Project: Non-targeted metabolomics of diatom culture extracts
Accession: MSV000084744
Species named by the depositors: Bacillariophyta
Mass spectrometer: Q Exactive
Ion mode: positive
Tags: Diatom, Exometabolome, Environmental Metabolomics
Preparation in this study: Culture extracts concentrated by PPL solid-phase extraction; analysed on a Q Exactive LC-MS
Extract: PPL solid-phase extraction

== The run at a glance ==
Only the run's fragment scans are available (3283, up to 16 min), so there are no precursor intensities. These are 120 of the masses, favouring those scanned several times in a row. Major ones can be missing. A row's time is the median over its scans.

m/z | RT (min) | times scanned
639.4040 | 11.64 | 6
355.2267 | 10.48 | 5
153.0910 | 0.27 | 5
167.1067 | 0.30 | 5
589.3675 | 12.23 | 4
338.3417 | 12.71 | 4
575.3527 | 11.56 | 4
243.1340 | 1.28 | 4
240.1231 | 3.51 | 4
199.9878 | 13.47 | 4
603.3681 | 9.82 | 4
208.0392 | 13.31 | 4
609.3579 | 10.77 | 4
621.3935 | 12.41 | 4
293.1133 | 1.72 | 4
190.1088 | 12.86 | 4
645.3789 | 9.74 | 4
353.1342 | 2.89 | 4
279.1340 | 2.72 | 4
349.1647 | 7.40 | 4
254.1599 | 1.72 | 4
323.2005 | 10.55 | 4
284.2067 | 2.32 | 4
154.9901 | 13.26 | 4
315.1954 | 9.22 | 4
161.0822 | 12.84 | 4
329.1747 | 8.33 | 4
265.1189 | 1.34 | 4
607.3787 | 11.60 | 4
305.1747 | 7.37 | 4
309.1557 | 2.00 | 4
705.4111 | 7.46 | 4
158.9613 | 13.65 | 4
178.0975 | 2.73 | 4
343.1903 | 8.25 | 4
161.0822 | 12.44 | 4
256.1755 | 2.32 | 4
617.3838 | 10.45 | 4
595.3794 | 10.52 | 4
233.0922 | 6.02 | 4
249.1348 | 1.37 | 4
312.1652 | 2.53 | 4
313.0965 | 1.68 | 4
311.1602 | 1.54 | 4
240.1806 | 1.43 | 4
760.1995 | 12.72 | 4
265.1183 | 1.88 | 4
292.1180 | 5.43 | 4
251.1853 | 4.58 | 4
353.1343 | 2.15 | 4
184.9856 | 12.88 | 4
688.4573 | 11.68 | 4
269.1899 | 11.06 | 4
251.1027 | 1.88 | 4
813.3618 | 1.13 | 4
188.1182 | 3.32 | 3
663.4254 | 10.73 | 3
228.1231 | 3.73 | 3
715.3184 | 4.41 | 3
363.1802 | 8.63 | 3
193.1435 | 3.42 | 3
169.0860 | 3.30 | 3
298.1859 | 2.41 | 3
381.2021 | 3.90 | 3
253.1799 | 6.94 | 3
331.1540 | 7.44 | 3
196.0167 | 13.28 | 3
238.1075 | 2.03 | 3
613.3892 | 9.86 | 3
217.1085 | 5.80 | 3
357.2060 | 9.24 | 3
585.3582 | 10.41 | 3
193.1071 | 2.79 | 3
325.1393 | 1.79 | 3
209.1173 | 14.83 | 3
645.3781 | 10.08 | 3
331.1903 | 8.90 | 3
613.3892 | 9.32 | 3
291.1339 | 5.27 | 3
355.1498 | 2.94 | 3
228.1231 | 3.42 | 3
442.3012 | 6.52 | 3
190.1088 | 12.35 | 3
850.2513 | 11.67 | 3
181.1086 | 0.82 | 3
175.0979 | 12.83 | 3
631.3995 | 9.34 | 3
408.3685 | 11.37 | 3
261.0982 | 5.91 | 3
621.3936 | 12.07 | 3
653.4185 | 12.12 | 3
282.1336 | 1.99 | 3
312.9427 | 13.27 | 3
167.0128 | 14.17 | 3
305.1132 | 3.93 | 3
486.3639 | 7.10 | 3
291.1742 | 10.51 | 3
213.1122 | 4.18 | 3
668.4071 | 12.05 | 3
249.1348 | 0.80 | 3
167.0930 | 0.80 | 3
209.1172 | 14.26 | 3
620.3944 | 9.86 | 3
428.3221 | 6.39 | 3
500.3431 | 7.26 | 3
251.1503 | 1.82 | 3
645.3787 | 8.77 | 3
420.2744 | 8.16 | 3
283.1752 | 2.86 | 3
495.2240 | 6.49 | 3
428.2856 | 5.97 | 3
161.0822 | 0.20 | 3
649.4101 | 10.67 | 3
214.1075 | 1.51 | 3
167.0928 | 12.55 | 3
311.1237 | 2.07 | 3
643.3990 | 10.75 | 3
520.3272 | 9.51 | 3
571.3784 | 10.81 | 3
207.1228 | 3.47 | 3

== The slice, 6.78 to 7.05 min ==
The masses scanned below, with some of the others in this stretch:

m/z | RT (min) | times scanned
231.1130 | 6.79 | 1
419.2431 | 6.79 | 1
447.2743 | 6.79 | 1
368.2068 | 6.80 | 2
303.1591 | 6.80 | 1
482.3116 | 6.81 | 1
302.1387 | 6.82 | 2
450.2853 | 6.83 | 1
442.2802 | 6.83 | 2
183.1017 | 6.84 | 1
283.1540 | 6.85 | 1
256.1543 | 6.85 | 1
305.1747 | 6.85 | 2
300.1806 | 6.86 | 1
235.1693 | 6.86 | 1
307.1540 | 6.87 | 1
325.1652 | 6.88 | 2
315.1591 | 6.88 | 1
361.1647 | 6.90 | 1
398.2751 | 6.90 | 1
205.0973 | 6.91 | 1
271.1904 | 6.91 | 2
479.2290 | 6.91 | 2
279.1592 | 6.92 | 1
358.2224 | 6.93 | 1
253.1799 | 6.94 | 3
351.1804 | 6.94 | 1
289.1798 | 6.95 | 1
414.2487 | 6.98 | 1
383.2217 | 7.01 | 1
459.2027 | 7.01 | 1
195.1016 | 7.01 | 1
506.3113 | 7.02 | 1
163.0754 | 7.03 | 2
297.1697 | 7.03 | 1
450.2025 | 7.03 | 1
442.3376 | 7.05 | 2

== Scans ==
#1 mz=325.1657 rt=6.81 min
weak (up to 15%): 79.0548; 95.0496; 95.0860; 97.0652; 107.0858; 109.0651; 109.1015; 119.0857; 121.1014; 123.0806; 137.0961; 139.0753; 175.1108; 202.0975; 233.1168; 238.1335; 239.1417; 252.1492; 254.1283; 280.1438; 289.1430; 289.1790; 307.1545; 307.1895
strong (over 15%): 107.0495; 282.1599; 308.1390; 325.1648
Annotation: C18H21N4O2+; most likely C18H20N4O2 as [M+H]+. No structure assigned.
Peak assignments: 79.0548 = C6H7+ | 95.0496 = C6H7O+ | 97.0652 = C6H9O+ | 107.0495 = C7H7O+ | 107.0858 = C8H11+ | 109.0651 = C7H9O+ | 109.1015 = C8H13+ | 139.0753 = C8H11O2+ | 202.0975 = C11H12N3O+ | 238.1335 = C15H16N3+ loss of C3H5NO2 | 239.1417 = C15H17N3+• | 280.1438 = C17H18N3O+ loss of CH3NO | 282.1599 = C17H20N3O+ loss of HNCO | 308.1390 = C18H18N3O2+ loss of NH3 | 325.1648 = C18H21N4O2+ (precursor)

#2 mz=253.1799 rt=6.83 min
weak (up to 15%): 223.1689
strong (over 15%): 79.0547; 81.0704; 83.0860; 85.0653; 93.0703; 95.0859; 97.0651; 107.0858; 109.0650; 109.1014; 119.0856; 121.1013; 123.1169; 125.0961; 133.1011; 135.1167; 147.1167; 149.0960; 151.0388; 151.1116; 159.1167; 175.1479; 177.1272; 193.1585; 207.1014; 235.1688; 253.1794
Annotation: The ion is C15H25O3+.
Peak assignments: 79.0547 = C6H7+ | 81.0704 = C6H9+ | 83.0860 = C6H11+ | 85.0653 = C5H9O+ | 93.0703 = C7H9+ | 95.0859 = C7H11+ | 97.0651 = C6H9O+ | 107.0858 = C8H11+ | 109.0650 = C7H9O+ | 109.1014 = C8H13+ | 119.0856 = C9H11+ | 123.1169 = C9H15+ | 125.0961 = C8H13O+ | 135.1167 = C10H15+ | 147.1167 = C11H15+ | 151.1116 = C10H15O+ | 159.1167 = C12H15+ | 175.1479 = C13H19+ loss of C2H6O3 | 177.1272 = C12H17O+ loss of C3H8O2 | 193.1585 = C13H21O+ loss of C2H4O2 | 223.1689 = C14H23O2+ loss of CH2O | 235.1688 = C15H23O2+ loss of H2O | 253.1794 = C15H25O3+ (precursor)

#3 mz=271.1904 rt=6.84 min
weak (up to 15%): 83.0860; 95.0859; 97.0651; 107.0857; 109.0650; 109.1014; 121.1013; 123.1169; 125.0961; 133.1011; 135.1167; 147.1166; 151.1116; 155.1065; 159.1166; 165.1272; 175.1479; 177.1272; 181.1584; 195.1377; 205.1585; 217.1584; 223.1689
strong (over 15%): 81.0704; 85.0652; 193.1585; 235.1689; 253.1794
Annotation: C15H27O4+; most likely C15H26O4 as [M+H]+. No structure assigned.
Peak assignments: 81.0704 = C6H9+ | 83.0860 = C6H11+ | 85.0652 = C5H9O+ | 95.0859 = C7H11+ | 97.0651 = C6H9O+ | 107.0857 = C8H11+ | 109.0650 = C7H9O+ | 109.1014 = C8H13+ | 123.1169 = C9H15+ | 125.0961 = C8H13O+ | 135.1167 = C10H15+ | 147.1166 = C11H15+ | 151.1116 = C10H15O+ | 155.1065 = C9H15O2+ | 159.1166 = C12H15+ | 165.1272 = C11H17O+ | 175.1479 = C13H19+ | 177.1272 = C12H17O+ | 181.1584 = C12H21O+ loss of C3H6O3 | 193.1585 = C13H21O+ loss of C2H6O3 | 195.1377 = C12H19O2+ loss of C3H8O2 | 205.1585 = C14H21O+ | 217.1584 = C15H21O+ loss of 3 H2O | 223.1689 = C14H23O2+ loss of CH4O2 | 235.1689 = C15H23O2+ loss of 2 H2O | 253.1794 = C15H25O3+ loss of H2O

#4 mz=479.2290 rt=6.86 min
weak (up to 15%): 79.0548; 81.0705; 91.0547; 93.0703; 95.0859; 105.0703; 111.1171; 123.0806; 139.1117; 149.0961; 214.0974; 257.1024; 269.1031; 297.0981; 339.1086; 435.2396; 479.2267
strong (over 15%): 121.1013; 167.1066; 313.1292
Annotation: C26H31N4O5+; most likely C26H30N4O5 as [M+H]+. No structure assigned. This scan alone may not settle the call.
Peak assignments: 93.0703 = C7H9+ | 167.1066 = C10H15O2+ | 214.0974 = C12H12N3O+ | 269.1031 = C14H13N4O2+ | 313.1292 = C16H17N4O3+ | 479.2267 = C26H31N4O5+ (precursor)

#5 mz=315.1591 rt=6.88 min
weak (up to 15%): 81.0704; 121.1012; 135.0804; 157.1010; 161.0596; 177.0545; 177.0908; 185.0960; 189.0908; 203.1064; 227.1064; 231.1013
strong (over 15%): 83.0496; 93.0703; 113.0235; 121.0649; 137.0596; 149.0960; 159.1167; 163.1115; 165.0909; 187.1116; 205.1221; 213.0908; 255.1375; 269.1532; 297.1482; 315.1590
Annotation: The ion is C19H23O4+.
Peak assignments: 81.0704 = C6H9+ | 83.0496 = C5H7O+ | 93.0703 = C7H9+ | 113.0235 = C5H5O3+ | 121.0649 = C8H9O+ | 137.0596 = C8H9O2+ | 157.1010 = C12H13+ | 159.1167 = C12H15+ | 161.0596 = C10H9O2+ | 163.1115 = C11H15O+ | 165.0909 = C10H13O2+ | 177.0545 = C10H9O3+ | 177.0908 = C11H13O2+ | 185.0960 = C13H13O+ | 187.1116 = C13H15O+ | 189.0908 = C12H13O2+ | 203.1064 = C13H15O2+ | 205.1221 = C13H17O2+ | 213.0908 = C14H13O2+ | 227.1064 = C15H15O2+ loss of C4H8O2 | 231.1013 = C14H15O3+ loss of C5H8O | 255.1375 = C17H19O2+ loss of C2H4O2 | 269.1532 = C18H21O2+ loss of CH2O2 | 297.1482 = C19H21O3+ loss of H2O | 315.1590 = C19H23O4+ (precursor)

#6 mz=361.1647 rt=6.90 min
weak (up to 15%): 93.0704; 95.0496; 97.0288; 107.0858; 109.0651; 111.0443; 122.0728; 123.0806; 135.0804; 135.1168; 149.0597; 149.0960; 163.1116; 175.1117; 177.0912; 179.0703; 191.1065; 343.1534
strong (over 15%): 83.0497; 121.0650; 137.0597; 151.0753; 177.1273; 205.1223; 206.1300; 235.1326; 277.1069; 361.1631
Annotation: C20H25O6+; most likely C20H24O6 as [M+H]+. No structure assigned.
Peak assignments: 83.0497 = C5H7O+ | 93.0704 = C7H9+ | 95.0496 = C6H7O+ | 97.0288 = C5H5O2+ | 107.0858 = C8H11+ | 109.0651 = C7H9O+ | 111.0443 = C6H7O2+ | 121.0650 = C8H9O+ | 122.0728 = C8H10O+• | 135.1168 = C10H15+ | 137.0597 = C8H9O2+ | 149.0597 = C9H9O2+ | 151.0753 = C9H11O2+ | 163.1116 = C11H15O+ | 175.1117 = C12H15O+ | 177.0912 = C11H13O2+ | 177.1273 = C12H17O+ | 179.0703 = C10H11O3+ | 191.1065 = C12H15O2+ | 205.1223 = C13H17O2+ | 206.1300 = C13H18O2+• | 235.1326 = C14H19O3+ | 277.1069 = C15H17O5+ loss of C5H8O | 343.1534 = C20H23O5+ loss of H2O | 361.1631 = C20H25O6+ (precursor)

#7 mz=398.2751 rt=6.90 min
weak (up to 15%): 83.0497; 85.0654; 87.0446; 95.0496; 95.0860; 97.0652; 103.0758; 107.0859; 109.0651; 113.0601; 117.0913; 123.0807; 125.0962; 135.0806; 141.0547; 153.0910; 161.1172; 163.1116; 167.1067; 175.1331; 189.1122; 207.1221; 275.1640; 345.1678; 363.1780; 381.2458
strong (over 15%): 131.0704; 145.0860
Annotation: C18H40NO8+; most likely C18H36O8 as [M+NH4]+. No structure assigned.
Peak assignments: 87.0446 = C4H7O2+ | 95.0496 = C6H7O+ | 103.0758 = C5H11O2+ | 117.0913 = C6H13O2+ | 131.0704 = C6H11O3+ | 189.1122 = C9H17O4+

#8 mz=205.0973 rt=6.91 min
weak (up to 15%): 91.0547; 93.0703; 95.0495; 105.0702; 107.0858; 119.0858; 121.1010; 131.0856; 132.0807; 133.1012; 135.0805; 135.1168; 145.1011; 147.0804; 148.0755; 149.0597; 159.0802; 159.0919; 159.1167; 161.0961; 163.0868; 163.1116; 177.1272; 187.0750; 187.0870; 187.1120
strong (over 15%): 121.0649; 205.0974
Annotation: The ion is C11H13N2O2+.
Peak assignments: 91.0547 = C7H7+ | 93.0703 = C7H9+ | 95.0495 = C6H7O+ | 105.0702 = C8H9+ | 119.0858 = C9H11+ loss of C2H2N2O2 | 121.0649 = C8H9O+ loss of C3H4N2O | 131.0856 = C10H11+ loss of CH2N2O2 | 148.0755 = C9H10NO+ loss of C2H3NO | 149.0597 = C9H9O2+ loss of C2H4N2 | 159.0919 = C10H11N2+ loss of CH2O2 | 205.0974 = C11H13N2O2+ (precursor)

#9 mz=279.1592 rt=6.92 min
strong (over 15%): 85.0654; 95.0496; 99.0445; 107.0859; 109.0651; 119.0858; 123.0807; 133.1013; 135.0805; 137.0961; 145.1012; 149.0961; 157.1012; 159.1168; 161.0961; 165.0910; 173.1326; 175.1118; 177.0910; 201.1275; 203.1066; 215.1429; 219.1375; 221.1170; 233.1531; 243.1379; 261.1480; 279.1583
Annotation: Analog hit: artemisinin | CC1CCC2C(C)C(=O)OC3OC4(C)CCC1C32OO4 | [M+H-H2O]+ | delta +14.0157 | +CH2. That gives C16H23O4+. The link is tentative.
Peak assignments: 85.0654 = C5H9O+ | 95.0496 = C6H7O+ | 107.0859 = C8H11+ | 109.0651 = C7H9O+ | 119.0858 = C9H11+ | 137.0961 = C9H13O+ | 157.1012 = C12H13+ | 159.1168 = C12H15+ | 161.0961 = C11H13O+ | 165.0910 = C10H13O2+ | 173.1326 = C13H17+ | 175.1118 = C12H15O+ | 177.0910 = C11H13O2+ | 201.1275 = C14H17O+ loss of C2H6O3 | 203.1066 = C13H15O2+ loss of C3H8O2 | 215.1429 = C15H19O+ loss of CH2O2 + H2O | 219.1375 = C14H19O2+ loss of C2H4O2 | 221.1170 = C13H17O3+ loss of C3H6O | 233.1531 = C15H21O2+ loss of CH2O2 | 243.1379 = C16H19O2+ loss of 2 H2O | 261.1480 = C16H21O3+ loss of H2O | 279.1583 = C16H23O4+ (precursor)

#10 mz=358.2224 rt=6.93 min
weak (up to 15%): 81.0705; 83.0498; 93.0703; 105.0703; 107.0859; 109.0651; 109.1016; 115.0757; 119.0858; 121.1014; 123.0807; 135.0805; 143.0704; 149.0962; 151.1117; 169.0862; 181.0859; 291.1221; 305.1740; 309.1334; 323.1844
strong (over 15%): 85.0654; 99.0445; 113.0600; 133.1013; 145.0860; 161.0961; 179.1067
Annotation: C18H32NO6+; most likely C18H28O6 as [M+NH4]+. No structure assigned.
Candidates for C18H28O6 [M+NH4]+, with the chance of each: COCC=C(C)CC1COC2C(OC(=O)C(C)=CCOC)COC12: 15% | [2-(5-oxohexanoyloxy)cyclohexyl] 5-oxohexanoate, CC(=O)CCCC(=O)OC1CCCCC1OC(=O)CCCC(C)=O: 5% | [3-(5-oxohexanoyloxy)cyclohexyl] 5-oxohexanoate, CC(=O)CCCC(=O)OC1CCCC(OC(=O)CCCC(C)=O)C1: 5% | CC=C(C)C1CC=C(C)C(O)C(O)C(=O)CC(OC)C(C)C(=O)O1: 4% | COC12CC(O)CC(O1)C(C)(C)C(=O)C=C(C)CCOC(=O)C2C: 3% | not listed: 68%
Peak assignments: 81.0705 = C6H9+ | 83.0498 = C5H7O+ | 85.0654 = C5H9O+ | 93.0703 = C7H9+ | 99.0445 = C5H7O2+ | 105.0703 = C8H9+ | 107.0859 = C8H11+ | 109.0651 = C7H9O+ | 109.1016 = C8H13+ | 113.0600 = C6H9O2+ | 115.0757 = C6H11O2+ | 119.0858 = C9H11+ | 151.1117 = C10H15O+ | 161.0961 = C11H13O+ | 169.0862 = C9H13O3+ | 179.1067 = C11H15O2+ | 181.0859 = C10H13O3+ | 305.1740 = C18H25O4+ loss of 2 H2O + NH3

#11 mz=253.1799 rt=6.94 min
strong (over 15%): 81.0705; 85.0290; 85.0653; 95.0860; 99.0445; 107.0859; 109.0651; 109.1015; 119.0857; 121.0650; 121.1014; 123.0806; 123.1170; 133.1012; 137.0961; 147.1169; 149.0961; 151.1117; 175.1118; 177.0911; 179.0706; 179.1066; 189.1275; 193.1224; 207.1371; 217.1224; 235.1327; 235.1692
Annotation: Comes out with scan 3, and together they fit one molecule, C15H26O4, as [M+H]+ there and [M+H-H2O]+ here. The ion is then C15H25O3+.
Peak assignments: 81.0705 = C6H9+ | 85.0290 = C4H5O2+ | 85.0653 = C5H9O+ | 95.0860 = C7H11+ | 99.0445 = C5H7O2+ | 107.0859 = C8H11+ | 109.0651 = C7H9O+ | 109.1015 = C8H13+ | 119.0857 = C9H11+ | 121.0650 = C8H9O+ | 123.1170 = C9H15+ | 137.0961 = C9H13O+ | 147.1169 = C11H15+ | 151.1117 = C10H15O+ | 175.1118 = C12H15O+ | 179.1066 = C11H15O2+ loss of C4H10O | 189.1275 = C13H17O+ | 193.1224 = C12H17O2+ loss of C3H8O | 235.1692 = C15H23O2+ loss of H2O

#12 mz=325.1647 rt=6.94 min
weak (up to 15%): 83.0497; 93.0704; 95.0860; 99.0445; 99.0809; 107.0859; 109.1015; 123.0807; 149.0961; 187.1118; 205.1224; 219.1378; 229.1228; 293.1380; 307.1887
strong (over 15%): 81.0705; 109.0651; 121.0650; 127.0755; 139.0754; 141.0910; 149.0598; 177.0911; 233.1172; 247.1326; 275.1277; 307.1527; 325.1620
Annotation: C17H25O6+; most likely C17H24O6 as [M+H]+. No structure assigned.
Peak assignments: 81.0705 = C6H9+ | 83.0497 = C5H7O+ | 93.0704 = C7H9+ | 95.0860 = C7H11+ | 99.0445 = C5H7O2+ | 99.0809 = C6H11O+ | 107.0859 = C8H11+ | 109.0651 = C7H9O+ | 109.1015 = C8H13+ | 121.0650 = C8H9O+ | 127.0755 = C7H11O2+ | 139.0754 = C8H11O2+ | 141.0910 = C8H13O2+ | 149.0598 = C9H9O2+ | 177.0911 = C11H13O2+ | 187.1118 = C13H15O+ | 205.1224 = C13H17O2+ | 219.1378 = C14H19O2+ | 229.1228 = C15H17O2+ | 233.1172 = C14H17O3+ loss of C3H8O3 | 247.1326 = C15H19O3+ loss of C2H6O3 | 275.1277 = C16H19O4+ | 293.1380 = C16H21O5+ loss of CH4O | 325.1620 = C17H25O6+ (precursor)

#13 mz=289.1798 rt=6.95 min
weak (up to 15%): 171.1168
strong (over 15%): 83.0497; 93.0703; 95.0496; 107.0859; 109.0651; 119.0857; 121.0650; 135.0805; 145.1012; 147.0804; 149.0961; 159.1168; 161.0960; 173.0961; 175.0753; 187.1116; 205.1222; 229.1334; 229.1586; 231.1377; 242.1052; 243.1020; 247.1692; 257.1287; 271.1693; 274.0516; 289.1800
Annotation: The ion is C18H25O3+.
Peak assignments: 83.0497 = C5H7O+ | 93.0703 = C7H9+ | 95.0496 = C6H7O+ | 107.0859 = C8H11+ | 109.0651 = C7H9O+ | 119.0857 = C9H11+ | 121.0650 = C8H9O+ | 147.0804 = C10H11O+ | 159.1168 = C12H15+ | 161.0960 = C11H13O+ | 171.1168 = C13H15+ | 173.0961 = C12H13O+ | 175.0753 = C11H11O2+ | 187.1116 = C13H15O+ | 205.1222 = C13H17O2+ loss of C5H8O | 229.1586 = C16H21O+ loss of C2H4O2 | 231.1377 = C15H19O2+ loss of C3H6O | 247.1692 = C16H23O2+ loss of C2H2O | 271.1693 = C18H23O2+ loss of H2O | 289.1800 = C18H25O3+ (precursor)

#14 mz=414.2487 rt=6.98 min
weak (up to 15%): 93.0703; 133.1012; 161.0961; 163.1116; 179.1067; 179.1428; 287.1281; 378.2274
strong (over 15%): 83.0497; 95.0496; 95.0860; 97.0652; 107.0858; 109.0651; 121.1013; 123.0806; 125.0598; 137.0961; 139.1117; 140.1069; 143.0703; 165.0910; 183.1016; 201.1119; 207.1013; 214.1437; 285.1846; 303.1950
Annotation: The ion is C21H36NO7+.
Peak assignments: 83.0497 = C5H7O+ | 93.0703 = C7H9+ | 95.0496 = C6H7O+ | 95.0860 = C7H11+ | 97.0652 = C6H9O+ | 107.0858 = C8H11+ | 109.0651 = C7H9O+ | 125.0598 = C7H9O2+ | 137.0961 = C9H13O+ | 139.1117 = C9H15O+ | 140.1069 = C8H14NO+ | 143.0703 = C7H11O3+ | 161.0961 = C11H13O+ | 163.1116 = C11H15O+ | 165.0910 = C10H13O2+ | 179.1067 = C11H15O2+ | 179.1428 = C12H19O+ | 183.1016 = C10H15O3+ | 201.1119 = C10H17O4+ | 207.1013 = C12H15O3+ | 214.1437 = C11H20NO3+ | 285.1846 = C19H25O2+ | 303.1950 = C19H27O3+ | 378.2274 = C21H32NO5+ loss of 2 H2O

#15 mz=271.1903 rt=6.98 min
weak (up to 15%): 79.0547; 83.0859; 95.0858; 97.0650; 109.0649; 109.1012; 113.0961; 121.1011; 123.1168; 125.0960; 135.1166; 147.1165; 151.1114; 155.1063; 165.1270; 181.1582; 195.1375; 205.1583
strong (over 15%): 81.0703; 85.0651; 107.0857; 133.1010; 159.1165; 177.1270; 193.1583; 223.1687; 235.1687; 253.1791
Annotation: C15H27O4+; most likely C15H26O4 as [M+H]+. No structure assigned.
Peak assignments: 79.0547 = C6H7+ | 81.0703 = C6H9+ | 83.0859 = C6H11+ | 85.0651 = C5H9O+ | 95.0858 = C7H11+ | 97.0650 = C6H9O+ | 107.0857 = C8H11+ | 109.0649 = C7H9O+ | 109.1012 = C8H13+ | 113.0961 = C7H13O+ | 123.1168 = C9H15+ | 125.0960 = C8H13O+ | 135.1166 = C10H15+ | 147.1165 = C11H15+ | 151.1114 = C10H15O+ | 155.1063 = C9H15O2+ | 159.1165 = C12H15+ | 165.1270 = C11H17O+ | 177.1270 = C12H17O+ | 181.1582 = C12H21O+ loss of C3H6O3 | 193.1583 = C13H21O+ loss of C2H6O3 | 195.1375 = C12H19O2+ loss of C3H8O2 | 205.1583 = C14H21O+ | 223.1687 = C14H23O2+ loss of CH4O2 | 235.1687 = C15H23O2+ loss of 2 H2O | 253.1791 = C15H25O3+ loss of H2O

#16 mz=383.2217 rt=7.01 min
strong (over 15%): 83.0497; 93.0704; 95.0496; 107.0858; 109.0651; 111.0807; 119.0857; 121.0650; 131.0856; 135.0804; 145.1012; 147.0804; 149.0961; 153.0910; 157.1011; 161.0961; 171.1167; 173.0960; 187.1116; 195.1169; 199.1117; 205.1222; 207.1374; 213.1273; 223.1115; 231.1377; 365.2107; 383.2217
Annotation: The ion is C24H31O4+.
Peak assignments: 83.0497 = C5H7O+ | 93.0704 = C7H9+ | 95.0496 = C6H7O+ | 107.0858 = C8H11+ | 109.0651 = C7H9O+ | 111.0807 = C7H11O+ | 119.0857 = C9H11+ | 121.0650 = C8H9O+ | 131.0856 = C10H11+ | 147.0804 = C10H11O+ | 153.0910 = C9H13O2+ | 157.1011 = C12H13+ | 161.0961 = C11H13O+ | 171.1167 = C13H15+ | 173.0960 = C12H13O+ | 187.1116 = C13H15O+ | 195.1169 = C15H15+ | 199.1117 = C14H15O+ | 205.1222 = C13H17O2+ | 207.1374 = C13H19O2+ | 213.1273 = C15H17O+ | 223.1115 = C16H15O+ | 231.1377 = C15H19O2+ | 365.2107 = C24H29O3+ loss of H2O | 383.2217 = C24H31O4+ (precursor)

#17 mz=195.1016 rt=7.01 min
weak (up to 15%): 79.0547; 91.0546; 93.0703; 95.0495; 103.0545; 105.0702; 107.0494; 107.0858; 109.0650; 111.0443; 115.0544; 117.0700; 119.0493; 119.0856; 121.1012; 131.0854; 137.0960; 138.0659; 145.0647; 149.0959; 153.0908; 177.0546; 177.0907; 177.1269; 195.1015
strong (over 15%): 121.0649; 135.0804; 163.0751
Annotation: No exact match. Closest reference: Vanylglycol, COc1cc(C(O)CO)ccc1O ([M+H-H2O]+ 167.0703), shifted by +28.0313 (+C2H4). Ion formula C11H15O3+. The link is tentative.
Peak assignments: 79.0547 = C6H7+ | 91.0546 = C7H7+ | 95.0495 = C6H7O+ | 107.0494 = C7H7O+ loss of C4H8O2 | 107.0858 = C8H11+ loss of C3H4O3 | 111.0443 = C6H7O2+ loss of C5H8O | 119.0856 = C9H11+ loss of C2H4O3 | 121.0649 = C8H9O+ loss of C3H6O2 | 153.0908 = C9H13O2+ loss of C2H2O | 163.0751 = C10H11O2+ loss of CH4O | 177.0907 = C11H13O2+ loss of H2O | 195.1015 = C11H15O3+ (precursor)

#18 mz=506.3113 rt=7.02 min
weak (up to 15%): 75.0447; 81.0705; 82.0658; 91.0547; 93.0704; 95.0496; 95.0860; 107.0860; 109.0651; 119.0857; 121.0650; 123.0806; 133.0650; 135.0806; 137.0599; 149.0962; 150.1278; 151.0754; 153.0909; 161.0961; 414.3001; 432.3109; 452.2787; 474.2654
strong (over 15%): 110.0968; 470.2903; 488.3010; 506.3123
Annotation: Best ion formula, uncertain: C28H44NO7+.
Peak assignments: 81.0705 = C6H9+ | 93.0704 = C7H9+ | 95.0496 = C6H7O+ | 110.0968 = C7H12N+ | 121.0650 = C8H9O+ | 150.1278 = C10H16N+ | 414.3001 = C26H40NO3+ loss of C2H4O4 | 432.3109 = C26H42NO4+ loss of C2H2O3 | 470.2903 = C28H40NO5+ loss of 2 H2O | 488.3010 = C28H42NO6+ loss of H2O | 506.3123 = C28H44NO7+ (precursor)

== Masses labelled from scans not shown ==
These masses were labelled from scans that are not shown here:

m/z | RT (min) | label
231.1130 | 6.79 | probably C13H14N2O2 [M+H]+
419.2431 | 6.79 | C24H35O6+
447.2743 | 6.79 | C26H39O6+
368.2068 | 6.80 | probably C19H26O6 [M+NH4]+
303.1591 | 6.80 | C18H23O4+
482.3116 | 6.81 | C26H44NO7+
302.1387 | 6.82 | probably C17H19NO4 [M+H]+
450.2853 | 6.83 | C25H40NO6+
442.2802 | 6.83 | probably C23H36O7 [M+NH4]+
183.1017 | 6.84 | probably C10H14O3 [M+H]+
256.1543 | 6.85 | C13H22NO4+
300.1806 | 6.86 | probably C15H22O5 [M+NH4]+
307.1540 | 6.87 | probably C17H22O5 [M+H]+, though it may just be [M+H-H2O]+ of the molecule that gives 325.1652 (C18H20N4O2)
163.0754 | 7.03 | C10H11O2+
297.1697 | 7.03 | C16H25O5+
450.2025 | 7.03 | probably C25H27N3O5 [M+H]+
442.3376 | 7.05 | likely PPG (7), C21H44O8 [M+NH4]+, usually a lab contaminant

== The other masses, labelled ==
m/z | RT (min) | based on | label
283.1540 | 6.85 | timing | probably [M+H]+ of the molecule that gives 300.1806 (C15H22O5)
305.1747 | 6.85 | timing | probably [M+H-2H2O]+ of the molecule that gives 358.2224 (C18H28O6)
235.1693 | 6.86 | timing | probably [M+H-2H2O]+ of the molecule that gives 271.1904 (C15H26O4)
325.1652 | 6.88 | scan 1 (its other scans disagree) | probably C18H20N4O2 [M+H]+
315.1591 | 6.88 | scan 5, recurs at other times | C19H23O4+ (perhaps background, or a peak's tail)
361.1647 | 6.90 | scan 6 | probably C20H24O6 [M+H]+
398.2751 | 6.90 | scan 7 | probably C18H36O8 [M+NH4]+
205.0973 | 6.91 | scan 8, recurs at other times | C11H13N2O2+ (perhaps background, or a peak's tail)
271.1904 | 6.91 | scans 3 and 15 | probably C15H26O4 [M+H]+
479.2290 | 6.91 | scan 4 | probably C26H30N4O5 [M+H]+
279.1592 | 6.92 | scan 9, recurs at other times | C16H23O4+ (perhaps background, or a peak's tail)
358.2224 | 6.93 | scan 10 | probably C18H28O6 [M+NH4]+
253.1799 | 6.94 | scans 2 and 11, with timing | probably [M+H-H2O]+ of the molecule that gives 271.1904 (C15H26O4)
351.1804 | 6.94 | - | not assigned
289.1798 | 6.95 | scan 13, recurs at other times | C18H25O3+ (perhaps background, or a peak's tail)
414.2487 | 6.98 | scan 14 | C21H36NO7+
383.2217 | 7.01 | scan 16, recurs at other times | C24H31O4+ (perhaps background, or a peak's tail)
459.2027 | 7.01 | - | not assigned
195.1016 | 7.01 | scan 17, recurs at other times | C11H15O3+ (perhaps background, or a peak's tail)
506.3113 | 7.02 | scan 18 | tentatively C28H44NO7+

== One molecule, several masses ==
- At 6.86 min, 2 masses probably come from one molecule, C15H22O5: 300.1806 [M+NH4]+ and 283.1540 [M+H]+.
- At 6.91 min, 3 masses probably come from one molecule, C15H26O4: 271.1904 [M+H]+, 253.1799 [M+H-H2O]+ and 235.1693 [M+H-2H2O]+.
- At 6.93 min, 2 masses probably come from one molecule, C18H28O6: 358.2224 [M+NH4]+ and 305.1747 [M+H-2H2O]+.